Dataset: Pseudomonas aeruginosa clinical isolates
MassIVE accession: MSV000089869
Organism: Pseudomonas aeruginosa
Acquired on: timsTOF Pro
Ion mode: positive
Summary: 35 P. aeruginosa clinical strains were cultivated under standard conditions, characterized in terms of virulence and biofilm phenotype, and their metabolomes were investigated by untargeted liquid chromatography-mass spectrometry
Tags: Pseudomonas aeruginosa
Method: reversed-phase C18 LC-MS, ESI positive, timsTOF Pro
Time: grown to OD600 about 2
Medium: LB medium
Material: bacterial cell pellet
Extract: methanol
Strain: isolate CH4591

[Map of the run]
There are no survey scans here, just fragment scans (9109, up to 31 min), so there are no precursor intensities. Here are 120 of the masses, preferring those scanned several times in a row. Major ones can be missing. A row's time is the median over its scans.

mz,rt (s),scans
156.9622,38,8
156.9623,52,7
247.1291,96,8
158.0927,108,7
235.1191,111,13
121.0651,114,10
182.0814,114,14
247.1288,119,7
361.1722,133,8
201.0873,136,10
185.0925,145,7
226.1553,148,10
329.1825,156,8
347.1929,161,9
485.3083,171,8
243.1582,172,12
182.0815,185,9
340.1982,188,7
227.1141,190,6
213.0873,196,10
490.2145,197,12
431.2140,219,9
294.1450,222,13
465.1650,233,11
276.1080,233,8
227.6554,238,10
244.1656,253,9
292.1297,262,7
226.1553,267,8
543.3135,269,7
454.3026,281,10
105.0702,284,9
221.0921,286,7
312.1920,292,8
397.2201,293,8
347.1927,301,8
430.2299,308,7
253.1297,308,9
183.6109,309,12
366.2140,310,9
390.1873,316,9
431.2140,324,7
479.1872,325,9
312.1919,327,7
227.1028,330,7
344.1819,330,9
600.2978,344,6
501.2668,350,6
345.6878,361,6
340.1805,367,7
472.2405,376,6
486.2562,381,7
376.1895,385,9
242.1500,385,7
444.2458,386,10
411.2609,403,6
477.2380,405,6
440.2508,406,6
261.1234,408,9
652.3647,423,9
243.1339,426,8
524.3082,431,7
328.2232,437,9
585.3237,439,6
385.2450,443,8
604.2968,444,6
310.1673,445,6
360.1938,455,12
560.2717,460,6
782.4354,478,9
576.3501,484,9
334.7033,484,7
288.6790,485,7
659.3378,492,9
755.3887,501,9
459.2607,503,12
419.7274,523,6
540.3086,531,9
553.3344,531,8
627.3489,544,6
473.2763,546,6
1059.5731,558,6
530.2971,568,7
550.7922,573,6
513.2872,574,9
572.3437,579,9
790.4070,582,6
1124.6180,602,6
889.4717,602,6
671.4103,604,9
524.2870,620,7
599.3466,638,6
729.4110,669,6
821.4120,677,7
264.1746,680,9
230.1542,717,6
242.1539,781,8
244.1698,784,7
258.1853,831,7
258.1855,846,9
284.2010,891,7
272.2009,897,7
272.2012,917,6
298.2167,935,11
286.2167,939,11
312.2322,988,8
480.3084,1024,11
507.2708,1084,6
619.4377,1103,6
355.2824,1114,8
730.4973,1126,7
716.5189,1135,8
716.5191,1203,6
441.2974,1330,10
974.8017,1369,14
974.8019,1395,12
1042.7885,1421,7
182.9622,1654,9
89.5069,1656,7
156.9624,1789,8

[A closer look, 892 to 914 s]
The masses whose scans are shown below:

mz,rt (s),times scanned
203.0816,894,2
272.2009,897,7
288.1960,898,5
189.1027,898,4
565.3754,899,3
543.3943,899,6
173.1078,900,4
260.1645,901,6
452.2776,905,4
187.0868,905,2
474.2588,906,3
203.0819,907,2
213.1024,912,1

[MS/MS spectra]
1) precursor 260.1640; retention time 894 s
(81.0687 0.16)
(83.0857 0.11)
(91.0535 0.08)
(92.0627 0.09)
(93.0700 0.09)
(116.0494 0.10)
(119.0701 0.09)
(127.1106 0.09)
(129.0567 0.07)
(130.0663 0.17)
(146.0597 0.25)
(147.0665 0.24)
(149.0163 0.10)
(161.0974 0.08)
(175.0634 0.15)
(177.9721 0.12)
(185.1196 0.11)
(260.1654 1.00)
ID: Ion formula probably C16H22NO2+. (p = 0.75).
Structure candidates for C16H21NO2 [M+H]+, most likely first:
  2-heptyl-3-hydroxy-4(1H)-Quinolone, CCCCCCCc1nc2ccccc2c(O)c1O, p=0.15
  other, p=0.85
Peak assignments:
  83.0857: C6H11+
  91.0535: C7H7+
  92.0627: C7H8+•
  93.0700: C7H9+
  116.0494: C8H6N+
  129.0567: C9H7N+•
  130.0663: C9H8N+
  146.0597: C9H8NO+
  175.0634: C10H9NO2+•
  185.1196: C13H15N+•
  260.1654: C16H22NO2+ (precursor)

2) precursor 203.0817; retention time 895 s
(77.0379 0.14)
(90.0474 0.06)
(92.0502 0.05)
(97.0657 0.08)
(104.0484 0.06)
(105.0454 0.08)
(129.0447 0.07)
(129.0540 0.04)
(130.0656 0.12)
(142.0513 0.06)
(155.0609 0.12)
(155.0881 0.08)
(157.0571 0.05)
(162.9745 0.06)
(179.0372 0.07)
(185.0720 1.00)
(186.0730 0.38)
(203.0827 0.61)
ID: Tentatively Vasicinone, O=c1c2ccccc2nc2n1CCC2O (C11H10N2O2, [M+H]+). (p = 0.64). Class: Diazanaphthalenes.
Structure candidates for C11H10N2O2 [M+H]+, most likely first:
  Vasicinone, O=c1c2ccccc2nc2n1CCC2O, p=0.64
  other, p=0.36
Peak assignments:
  77.0379: C6H5+
  92.0502: C6H6N+
  105.0454: C6H5N2+ (loss of C5H6O2)
  129.0447: C8H5N2+ (loss of C3H6O2)
  130.0656: C9H8N+ (loss of C2H3NO2)
  155.0609: C10H7N2+ (loss of CH4O2)
  185.0720: C11H9N2O+ (loss of H2O)
  203.0827: C11H11N2O2+ (precursor)

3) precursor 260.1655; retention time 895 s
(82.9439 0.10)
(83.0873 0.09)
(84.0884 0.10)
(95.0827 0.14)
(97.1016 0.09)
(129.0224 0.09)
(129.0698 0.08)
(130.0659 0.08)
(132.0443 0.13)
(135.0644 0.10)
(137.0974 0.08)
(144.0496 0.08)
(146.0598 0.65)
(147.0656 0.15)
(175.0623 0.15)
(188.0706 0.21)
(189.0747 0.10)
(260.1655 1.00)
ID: Ion formula probably C16H22NO2+. (p = 0.79).
Structure candidates for C16H21NO2 [M+H]+, most likely first:
  2-heptyl-3-hydroxy-4(1H)-Quinolone, CCCCCCCc1nc2ccccc2c(O)c1O, p=0.36
  other, p=0.64
Peak assignments:
  97.1016: C7H13+
  129.0698: C10H9+
  130.0659: C9H8N+
  132.0443: C8H6NO+
  146.0598: C9H8NO+
  175.0623: C10H9NO2+•
  188.0706: C11H10NO2+ (loss of C5H12)
  260.1655: C16H22NO2+ (precursor)

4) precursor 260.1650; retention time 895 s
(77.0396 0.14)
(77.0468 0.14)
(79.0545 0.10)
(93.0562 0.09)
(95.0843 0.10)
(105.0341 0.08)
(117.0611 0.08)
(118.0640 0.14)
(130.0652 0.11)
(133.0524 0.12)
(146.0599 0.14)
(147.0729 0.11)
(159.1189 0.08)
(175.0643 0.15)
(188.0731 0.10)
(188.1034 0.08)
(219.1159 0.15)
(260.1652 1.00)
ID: Composition C16H22NO2+; not identified further.

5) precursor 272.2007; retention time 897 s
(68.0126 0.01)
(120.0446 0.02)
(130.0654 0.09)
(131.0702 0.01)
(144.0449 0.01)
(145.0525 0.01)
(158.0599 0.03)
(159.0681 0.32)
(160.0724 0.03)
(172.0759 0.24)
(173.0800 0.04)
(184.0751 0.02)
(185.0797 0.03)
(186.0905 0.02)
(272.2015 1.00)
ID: Likely 2-Nonylquinolin-4(1h)-One, CCCCCCCCCc1cc(=O)c2ccccc2[nH]1 (C18H25NO, [M+H]+). (p = 0.75). Class: Quinolines and derivatives.
Structure candidates for C18H25NO [M+H]+, most likely first:
  2-Nonylquinolin-4(1h)-One, CCCCCCCCCc1cc(=O)c2ccccc2[nH]1, p=0.75
  other, p=0.25
Peak assignments:
  120.0446: C7H6NO+
  130.0654: C9H8N+
  144.0449: C9H6NO+
  158.0599: C10H8NO+
  159.0681: C10H9NO+•
  172.0759: C11H10NO+
  272.2015: C18H26NO+ (precursor)

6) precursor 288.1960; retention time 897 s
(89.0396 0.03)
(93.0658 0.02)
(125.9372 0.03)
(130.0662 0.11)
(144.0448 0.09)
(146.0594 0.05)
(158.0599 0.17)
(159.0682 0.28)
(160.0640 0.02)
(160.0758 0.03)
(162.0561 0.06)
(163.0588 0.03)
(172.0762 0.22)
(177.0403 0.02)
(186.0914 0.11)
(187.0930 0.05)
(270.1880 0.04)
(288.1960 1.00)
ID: Composition C18H26NO2+; not identified further. (p = 0.98). Class: Quinolines and derivatives. A better scan would help confirm this.
Peak assignments:
  89.0396: C7H5+
  130.0662: C9H8N+
  144.0448: C9H6NO+
  146.0594: C9H8NO+
  158.0599: C10H8NO+
  159.0682: C10H9NO+•
  160.0758: C10H10NO+
  162.0561: C9H8NO2+
  172.0762: C11H10NO+
  186.0914: C12H12NO+
  288.1960: C18H26NO2+ (precursor)

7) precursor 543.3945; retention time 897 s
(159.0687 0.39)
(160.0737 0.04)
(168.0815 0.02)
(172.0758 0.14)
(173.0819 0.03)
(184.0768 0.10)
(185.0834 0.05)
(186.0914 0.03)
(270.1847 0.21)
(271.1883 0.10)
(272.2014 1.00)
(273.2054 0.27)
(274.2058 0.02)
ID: Appears at about the same time as scan 5, and the two masses fit one molecule, C18H25NO, as [M+H]+ there and [2M+H]+ here. That would make the ion C36H51N2O2+.
Peak assignments:
  159.0687: C10H9NO+•
  172.0758: C11H10NO+
  184.0768: C12H10NO+
  270.1847: C18H24NO+
  272.2014: C18H26NO+

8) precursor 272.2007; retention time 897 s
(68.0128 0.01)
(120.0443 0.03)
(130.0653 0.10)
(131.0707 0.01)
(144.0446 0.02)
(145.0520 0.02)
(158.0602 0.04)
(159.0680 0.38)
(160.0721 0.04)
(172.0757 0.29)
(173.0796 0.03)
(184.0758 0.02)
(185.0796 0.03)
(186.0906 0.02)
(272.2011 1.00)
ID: Likely 2-Nonylquinolin-4(1h)-One, CCCCCCCCCc1cc(=O)c2ccccc2[nH]1 (C18H25NO, [M+H]+). (p = 0.75). Class: Quinolines and derivatives.
Structure candidates for C18H25NO [M+H]+, most likely first:
  2-Nonylquinolin-4(1h)-One, CCCCCCCCCc1cc(=O)c2ccccc2[nH]1, p=0.75
  other, p=0.25
Peak assignments:
  120.0443: C7H6NO+
  130.0653: C9H8N+
  144.0446: C9H6NO+
  158.0602: C10H8NO+
  159.0680: C10H9NO+•
  172.0757: C11H10NO+
  272.2011: C18H26NO+ (precursor)

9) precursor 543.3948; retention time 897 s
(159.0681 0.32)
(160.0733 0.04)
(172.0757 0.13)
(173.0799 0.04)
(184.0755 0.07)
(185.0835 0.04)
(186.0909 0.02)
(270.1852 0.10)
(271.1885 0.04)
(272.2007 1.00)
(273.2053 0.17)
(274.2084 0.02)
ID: Appears at about the same time as scan 5, and together they fit one molecule, C18H25NO, as [M+H]+ there and [2M+H]+ here. That would make the ion C36H51N2O2+.
Peak assignments:
  159.0681: C10H9NO+•
  172.0757: C11H10NO+
  184.0755: C12H10NO+
  270.1852: C18H24NO+
  272.2007: C18H26NO+

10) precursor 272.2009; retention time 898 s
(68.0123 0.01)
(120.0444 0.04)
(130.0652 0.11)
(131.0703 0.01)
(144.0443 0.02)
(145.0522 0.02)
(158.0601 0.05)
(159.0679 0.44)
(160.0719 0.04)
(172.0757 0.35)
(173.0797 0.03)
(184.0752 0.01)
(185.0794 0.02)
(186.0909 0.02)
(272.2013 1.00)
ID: Likely 2-Nonylquinolin-4(1h)-One, CCCCCCCCCc1cc(=O)c2ccccc2[nH]1 (C18H25NO, [M+H]+). (p = 0.75). Class: Quinolines and derivatives.
Structure candidates for C18H25NO [M+H]+, most likely first:
  2-Nonylquinolin-4(1h)-One, CCCCCCCCCc1cc(=O)c2ccccc2[nH]1, p=0.75
  other, p=0.25
Peak assignments:
  120.0444: C7H6NO+
  130.0652: C9H8N+
  144.0443: C9H6NO+
  158.0601: C10H8NO+
  159.0679: C10H9NO+•
  172.0757: C11H10NO+
  186.0909: C12H12NO+ (loss of C6H14)
  272.2013: C18H26NO+ (precursor)

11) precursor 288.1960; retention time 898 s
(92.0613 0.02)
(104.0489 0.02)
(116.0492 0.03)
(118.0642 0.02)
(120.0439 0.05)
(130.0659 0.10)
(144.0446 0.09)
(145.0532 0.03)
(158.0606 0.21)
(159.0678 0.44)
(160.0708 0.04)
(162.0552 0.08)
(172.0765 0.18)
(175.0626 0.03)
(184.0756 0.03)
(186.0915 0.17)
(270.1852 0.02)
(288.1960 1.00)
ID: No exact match. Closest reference: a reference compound, CCCCCCCCCc1c(C)c(O)c2ccccc2[n+]1[O-] ([M+H]+ 302.2115), shifted by -14.0157 (-CH2). Ion C18H26NO2+, neutral C18H25NO2. The scaffold is a hypothesis.
Peak assignments:
  104.0489: C7H6N+
  116.0492: C8H6N+
  120.0439: C7H6NO+
  130.0659: C9H8N+
  144.0446: C9H6NO+
  158.0606: C10H8NO+
  159.0678: C10H9NO+•
  162.0552: C9H8NO2+
  172.0765: C11H10NO+
  186.0915: C12H12NO+
  270.1852: C18H24NO+ (loss of H2O)
  288.1960: C18H26NO2+ (precursor)

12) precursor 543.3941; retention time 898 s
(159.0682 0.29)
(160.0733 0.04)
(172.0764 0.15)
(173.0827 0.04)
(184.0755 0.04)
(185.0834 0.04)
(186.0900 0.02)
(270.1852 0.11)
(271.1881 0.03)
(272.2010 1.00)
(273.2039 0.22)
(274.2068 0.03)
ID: Comes out with scan 5, and together they fit one molecule, C18H25NO, as [M+H]+ there and [2M+H]+ here. That would make the ion C36H51N2O2+.
Peak assignments:
  159.0682: C10H9NO+•
  172.0764: C11H10NO+
  270.1852: C18H24NO+
  272.2010: C18H26NO+

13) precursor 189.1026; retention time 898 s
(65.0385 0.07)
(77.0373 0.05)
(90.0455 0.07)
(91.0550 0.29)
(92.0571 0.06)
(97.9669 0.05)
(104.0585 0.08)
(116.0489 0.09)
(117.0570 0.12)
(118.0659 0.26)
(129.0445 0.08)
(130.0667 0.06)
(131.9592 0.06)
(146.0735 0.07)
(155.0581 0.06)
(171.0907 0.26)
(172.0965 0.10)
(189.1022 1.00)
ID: Likely formula C11H12N2O ([M+H]+, ion C11H13N2O+).

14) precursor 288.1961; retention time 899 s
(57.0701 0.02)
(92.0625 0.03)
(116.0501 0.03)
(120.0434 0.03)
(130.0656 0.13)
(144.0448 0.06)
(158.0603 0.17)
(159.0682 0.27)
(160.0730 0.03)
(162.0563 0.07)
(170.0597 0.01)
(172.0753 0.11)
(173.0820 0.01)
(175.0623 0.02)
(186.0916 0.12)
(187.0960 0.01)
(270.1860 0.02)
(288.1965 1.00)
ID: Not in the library, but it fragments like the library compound (CCCCCCCCCc1c(C)c(O)c2ccccc2[n+]1[O-]) offset by -14.0157 = -CH2. So [M+H]+ of C18H25NO2. The formula is firmer than the structure.
Peak assignments:
  116.0501: C8H6N+
  130.0656: C9H8N+
  144.0448: C9H6NO+
  158.0603: C10H8NO+
  159.0682: C10H9NO+•
  172.0753: C11H10NO+
  186.0916: C12H12NO+
  270.1860: C18H24NO+ (loss of H2O)
  288.1965: C18H26NO2+ (precursor)

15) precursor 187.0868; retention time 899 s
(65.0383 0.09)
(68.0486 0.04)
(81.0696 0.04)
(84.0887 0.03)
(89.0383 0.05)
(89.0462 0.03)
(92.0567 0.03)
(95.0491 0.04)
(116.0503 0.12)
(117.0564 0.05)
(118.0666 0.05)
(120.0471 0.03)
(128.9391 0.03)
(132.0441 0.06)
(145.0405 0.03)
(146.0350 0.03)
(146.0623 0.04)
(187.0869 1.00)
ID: Likely formula C11H10N2O ([M+H]+, ion C11H11N2O+).

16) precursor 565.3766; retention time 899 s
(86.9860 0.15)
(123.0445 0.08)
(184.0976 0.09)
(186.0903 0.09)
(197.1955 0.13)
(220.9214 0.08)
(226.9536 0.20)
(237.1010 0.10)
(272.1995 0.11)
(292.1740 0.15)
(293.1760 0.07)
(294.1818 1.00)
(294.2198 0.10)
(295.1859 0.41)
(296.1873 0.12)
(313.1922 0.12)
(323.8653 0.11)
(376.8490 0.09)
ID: Comes out with scan 5, and together they fit one molecule, C18H25NO, as [M+H]+ there and [2M+Na]+ here. So this ion is probably C36H50N2NaO2+.

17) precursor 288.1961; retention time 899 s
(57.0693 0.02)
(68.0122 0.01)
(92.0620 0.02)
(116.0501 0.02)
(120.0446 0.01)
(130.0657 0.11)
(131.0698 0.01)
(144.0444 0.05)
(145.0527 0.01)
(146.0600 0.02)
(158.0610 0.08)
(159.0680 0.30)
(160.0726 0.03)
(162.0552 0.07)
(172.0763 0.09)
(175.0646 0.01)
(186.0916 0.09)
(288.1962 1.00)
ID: Composition C18H26NO2+; not identified further. (p = 1.00). Class: Quinolines and derivatives.
Peak assignments:
  57.0693: C4H9+
  116.0501: C8H6N+
  120.0446: C7H6NO+
  130.0657: C9H8N+
  144.0444: C9H6NO+
  146.0600: C9H8NO+
  158.0610: C10H8NO+
  159.0680: C10H9NO+•
  162.0552: C9H8NO2+
  172.0763: C11H10NO+
  186.0916: C12H12NO+
  288.1962: C18H26NO2+ (precursor)

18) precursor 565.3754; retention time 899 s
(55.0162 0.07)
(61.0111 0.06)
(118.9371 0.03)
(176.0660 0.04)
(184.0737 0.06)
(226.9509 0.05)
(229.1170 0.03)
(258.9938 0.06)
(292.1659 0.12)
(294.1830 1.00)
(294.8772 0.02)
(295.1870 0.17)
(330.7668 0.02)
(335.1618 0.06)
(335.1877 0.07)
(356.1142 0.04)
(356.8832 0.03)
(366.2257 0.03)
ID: Elutes with scan 5, and the two masses fit one molecule, C18H25NO, as [M+H]+ there and [2M+Na]+ here. The ion is then C36H50N2NaO2+.
Peak assignments:
  55.0162: CH4NaO+
  294.1830: C18H25NNaO+

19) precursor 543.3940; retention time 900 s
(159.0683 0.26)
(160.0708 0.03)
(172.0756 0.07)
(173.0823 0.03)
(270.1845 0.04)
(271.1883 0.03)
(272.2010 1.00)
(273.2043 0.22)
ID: Appears at about the same time as scan 5, and the two masses fit one molecule, C18H25NO, as [M+H]+ there and [2M+H]+ here. That would make the ion C36H51N2O2+.
Peak assignments:
  159.0683: C10H9NO+•
  172.0756: C11H10NO+
  270.1845: C18H24NO+
  272.2010: C18H26NO+

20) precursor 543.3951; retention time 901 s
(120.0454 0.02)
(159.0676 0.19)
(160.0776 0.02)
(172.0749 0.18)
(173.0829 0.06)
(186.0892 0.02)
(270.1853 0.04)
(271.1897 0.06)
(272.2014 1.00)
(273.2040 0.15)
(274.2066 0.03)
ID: Comes out with scan 5, and together they fit one molecule, C18H25NO, as [M+H]+ there and [2M+H]+ here. That would make the ion C36H51N2O2+.
Peak assignments:
  159.0676: C10H9NO+•
  272.2014: C18H26NO+

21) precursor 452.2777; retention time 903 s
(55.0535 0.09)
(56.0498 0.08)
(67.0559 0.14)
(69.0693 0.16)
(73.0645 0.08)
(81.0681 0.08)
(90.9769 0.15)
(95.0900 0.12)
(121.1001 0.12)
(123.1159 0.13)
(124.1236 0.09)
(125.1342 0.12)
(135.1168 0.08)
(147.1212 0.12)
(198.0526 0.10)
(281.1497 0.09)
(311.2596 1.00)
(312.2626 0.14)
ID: Level 3: LPE 16:1 | C21H42NO7P | [M+H]+.
Peak assignments:
  55.0535: C4H7+
  56.0498: C3H6N+
  69.0693: C5H9+
  73.0645: C4H9O+
  135.1168: C10H15+
  198.0526: C5H13NO5P+
  311.2596: C19H35O3+

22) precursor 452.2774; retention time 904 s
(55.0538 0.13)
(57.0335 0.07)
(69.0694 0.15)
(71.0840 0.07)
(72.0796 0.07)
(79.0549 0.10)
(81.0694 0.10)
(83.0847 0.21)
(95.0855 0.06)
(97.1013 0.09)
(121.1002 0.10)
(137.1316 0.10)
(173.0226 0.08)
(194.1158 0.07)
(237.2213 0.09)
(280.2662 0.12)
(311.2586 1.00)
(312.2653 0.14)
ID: LPE 16:1, C21H42NO7P, [M+H]+; lysophosphatidylethanolamine by its class-specific fragments.
Peak assignments:
  55.0538: C4H7+
  57.0335: C3H5O+
  69.0694: C5H9+
  79.0549: C6H7+
  81.0694: C6H9+
  95.0855: C7H11+
  97.1013: C7H13+
  237.2213: C16H29O+
  311.2586: C19H35O3+

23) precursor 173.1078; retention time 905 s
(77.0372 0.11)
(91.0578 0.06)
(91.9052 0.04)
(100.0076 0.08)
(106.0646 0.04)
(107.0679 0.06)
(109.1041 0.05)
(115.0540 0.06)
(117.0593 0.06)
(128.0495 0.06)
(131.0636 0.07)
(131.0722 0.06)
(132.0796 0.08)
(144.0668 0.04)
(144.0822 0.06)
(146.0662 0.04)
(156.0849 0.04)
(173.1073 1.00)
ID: Ion formula probably C11H13N2+.

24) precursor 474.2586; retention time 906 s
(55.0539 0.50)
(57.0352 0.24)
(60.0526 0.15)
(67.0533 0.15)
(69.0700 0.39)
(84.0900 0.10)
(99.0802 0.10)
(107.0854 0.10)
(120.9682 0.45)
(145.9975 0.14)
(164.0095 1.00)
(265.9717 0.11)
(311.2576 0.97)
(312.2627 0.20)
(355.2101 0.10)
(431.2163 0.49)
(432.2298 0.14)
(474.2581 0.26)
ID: Comes out with scan 21, and the two masses fit one molecule, C21H42NO7P, as [M+H]+ there and [M+Na]+ here. Probably LPE 16:1, C21H42NO7P, as [M+Na]+. (p = 0.75).
Peak assignments:
  55.0539: C4H7+
  69.0700: C5H9+
  99.0802: C6H11O+
  107.0854: C8H11+
  120.9682: C2H2O4P+
  145.9975: C2H6NNaO3P+
  164.0095: C2H8NNaO4P+
  311.2576: C19H35O3+
  431.2163: C19H37NaO7P+ (loss of C2H5N)
  474.2581: C21H42NNaO7P+ (precursor)

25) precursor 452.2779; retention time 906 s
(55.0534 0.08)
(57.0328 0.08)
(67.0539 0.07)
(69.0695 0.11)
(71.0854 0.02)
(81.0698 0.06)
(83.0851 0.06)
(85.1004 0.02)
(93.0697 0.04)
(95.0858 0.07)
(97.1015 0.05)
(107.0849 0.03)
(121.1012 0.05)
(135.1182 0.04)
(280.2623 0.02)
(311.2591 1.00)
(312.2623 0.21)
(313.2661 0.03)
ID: Fragments are those of a lysophosphatidylethanolamine. Mass fits LPE 16:1, C21H42NO7P, as [M+H]+.
Peak assignments:
  55.0534: C4H7+
  57.0328: C3H5O+
  67.0539: C5H7+
  69.0695: C5H9+
  81.0698: C6H9+
  83.0851: C6H11+
  93.0697: C7H9+
  95.0858: C7H11+
  97.1015: C7H13+
  121.1012: C9H13+
  311.2591: C19H35O3+

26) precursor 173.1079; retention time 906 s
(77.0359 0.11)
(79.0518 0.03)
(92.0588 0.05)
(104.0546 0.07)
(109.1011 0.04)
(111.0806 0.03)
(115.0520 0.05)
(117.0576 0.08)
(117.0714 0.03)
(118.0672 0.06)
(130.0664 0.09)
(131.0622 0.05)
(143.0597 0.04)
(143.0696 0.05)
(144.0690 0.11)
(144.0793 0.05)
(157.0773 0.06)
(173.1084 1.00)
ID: Ion formula probably C11H13N2+.

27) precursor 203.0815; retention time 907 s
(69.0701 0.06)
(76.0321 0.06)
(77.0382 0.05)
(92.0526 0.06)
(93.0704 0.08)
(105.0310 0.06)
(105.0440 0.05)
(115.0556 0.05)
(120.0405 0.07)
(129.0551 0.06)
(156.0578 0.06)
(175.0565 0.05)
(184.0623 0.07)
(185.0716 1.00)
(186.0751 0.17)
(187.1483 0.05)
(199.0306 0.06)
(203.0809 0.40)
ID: Likely Vasicinone, O=c1c2ccccc2nc2n1CCC2O (C11H10N2O2, [M+H]+). A better scan would help confirm this. (p = 0.83).
Structure candidates for C11H10N2O2 [M+H]+, most likely first:
  Vasicinone, O=c1c2ccccc2nc2n1CCC2O, p=0.83
  other, p=0.17
Peak assignments:
  77.0382: C6H5+ phenyl
  93.0704: C7H9+
  105.0440: C6H5N2+ (loss of C5H6O2)
  185.0716: C11H9N2O+ (loss of H2O)
  203.0809: C11H11N2O2+ (precursor)

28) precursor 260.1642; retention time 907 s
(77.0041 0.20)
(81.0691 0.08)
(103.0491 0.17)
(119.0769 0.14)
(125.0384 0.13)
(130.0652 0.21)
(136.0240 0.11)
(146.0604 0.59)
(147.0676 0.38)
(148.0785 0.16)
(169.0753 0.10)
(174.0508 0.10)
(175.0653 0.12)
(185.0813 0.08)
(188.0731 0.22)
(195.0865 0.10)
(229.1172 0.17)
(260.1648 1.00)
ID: Tentatively 2-heptyl-3-hydroxy-4(1H)-Quinolone, CCCCCCCc1nc2ccccc2c(O)c1O (C16H21NO2, [M+H]+).

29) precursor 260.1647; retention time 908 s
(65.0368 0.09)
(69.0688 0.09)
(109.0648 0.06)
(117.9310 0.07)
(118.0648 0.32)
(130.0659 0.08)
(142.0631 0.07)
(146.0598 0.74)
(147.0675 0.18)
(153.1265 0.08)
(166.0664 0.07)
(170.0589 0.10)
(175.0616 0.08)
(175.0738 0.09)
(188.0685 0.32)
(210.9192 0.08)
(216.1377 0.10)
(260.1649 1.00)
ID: Likely formula C16H21NO2 ([M+H]+, ion C16H22NO2+). (p = 0.89).
Peak assignments:
  109.0648: C7H9O+
  118.0648: C8H8N+
  130.0659: C9H8N+
  146.0598: C9H8NO+
  147.0675: C9H9NO+•
  216.1377: C14H18NO+ (loss of C2H4O)
  260.1649: C16H22NO2+ (precursor)

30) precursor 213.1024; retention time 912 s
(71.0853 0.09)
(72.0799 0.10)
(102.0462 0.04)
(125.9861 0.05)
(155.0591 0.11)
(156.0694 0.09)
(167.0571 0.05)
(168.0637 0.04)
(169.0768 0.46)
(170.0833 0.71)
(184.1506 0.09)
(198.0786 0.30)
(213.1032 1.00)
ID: Likely Harmine, COc1ccc2c(c1)[nH]c1c(C)nccc12 (C13H12N2O, [M+H]+). (p = 0.84). Class: Harmala alkaloids.
Structure candidates for C13H12N2O [M+H]+, most likely first:
  Harmine, COc1ccc2c(c1)[nH]c1c(C)nccc12, p=0.84
  other, p=0.16
Peak assignments:
  156.0694: C10H8N2+•
  169.0768: C11H9N2+ (loss of C2H4O)
  170.0833: C11H10N2+•
  198.0786: C12H10N2O+•
  213.1032: C13H13N2O+ (precursor)

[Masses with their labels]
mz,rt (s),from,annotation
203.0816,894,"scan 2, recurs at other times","tentatively Vasicinone, C11H10N2O2 [M+H]+ (perhaps background, or a peak's tail)"
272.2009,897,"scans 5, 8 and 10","likely 2-Nonylquinolin-4(1h)-One, C18H25NO [M+H]+"
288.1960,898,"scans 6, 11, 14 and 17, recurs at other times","probably C18H25NO2 [M+H]+ (perhaps background, or a peak's tail)"
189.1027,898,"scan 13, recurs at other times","probably C11H12N2O [M+H]+ (perhaps background, or a peak's tail)"
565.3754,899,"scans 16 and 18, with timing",probably [2M+Na]+ of the molecule that gives 272.2009 (likely 2-Nonylquinolin-4(1h)-One)
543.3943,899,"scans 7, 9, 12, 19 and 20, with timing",probably [2M+H]+ of the molecule that gives 272.2009 (likely 2-Nonylquinolin-4(1h)-One)
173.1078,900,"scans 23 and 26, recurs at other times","tentatively C11H13N2+ (perhaps background, or a peak's tail)"
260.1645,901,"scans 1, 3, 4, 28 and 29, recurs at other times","tentatively 2-heptyl-3-hydroxy-4(1H)-Quinolone, C16H21NO2 [M+H]+ (perhaps background, or a peak's tail)"
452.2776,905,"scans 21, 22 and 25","LPE 16:1, C21H42NO7P [M+H]+"
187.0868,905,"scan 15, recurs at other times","probably C11H10N2O [M+H]+ (perhaps background, or a peak's tail)"
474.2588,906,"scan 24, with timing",probably [M+Na]+ of the molecule that gives 452.2776 (LPE 16:1)
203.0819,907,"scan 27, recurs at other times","likely Vasicinone, C11H10N2O2 [M+H]+ (perhaps background, or a peak's tail)"
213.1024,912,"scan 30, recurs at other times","likely Harmine, C13H12N2O [M+H]+ (perhaps background, or a peak's tail)"

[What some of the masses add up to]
- At 897 s, 3 masses probably come from one molecule, likely 2-Nonylquinolin-4(1h)-One (C18H25NO): 272.2009 [M+H]+, 543.3943 [2M+H]+ and 565.3754 [2M+Na]+.
- At 905 s, 2 masses probably come from one molecule, LPE 16:1 (C21H42NO7P): 452.2776 [M+H]+ and 474.2588 [M+Na]+.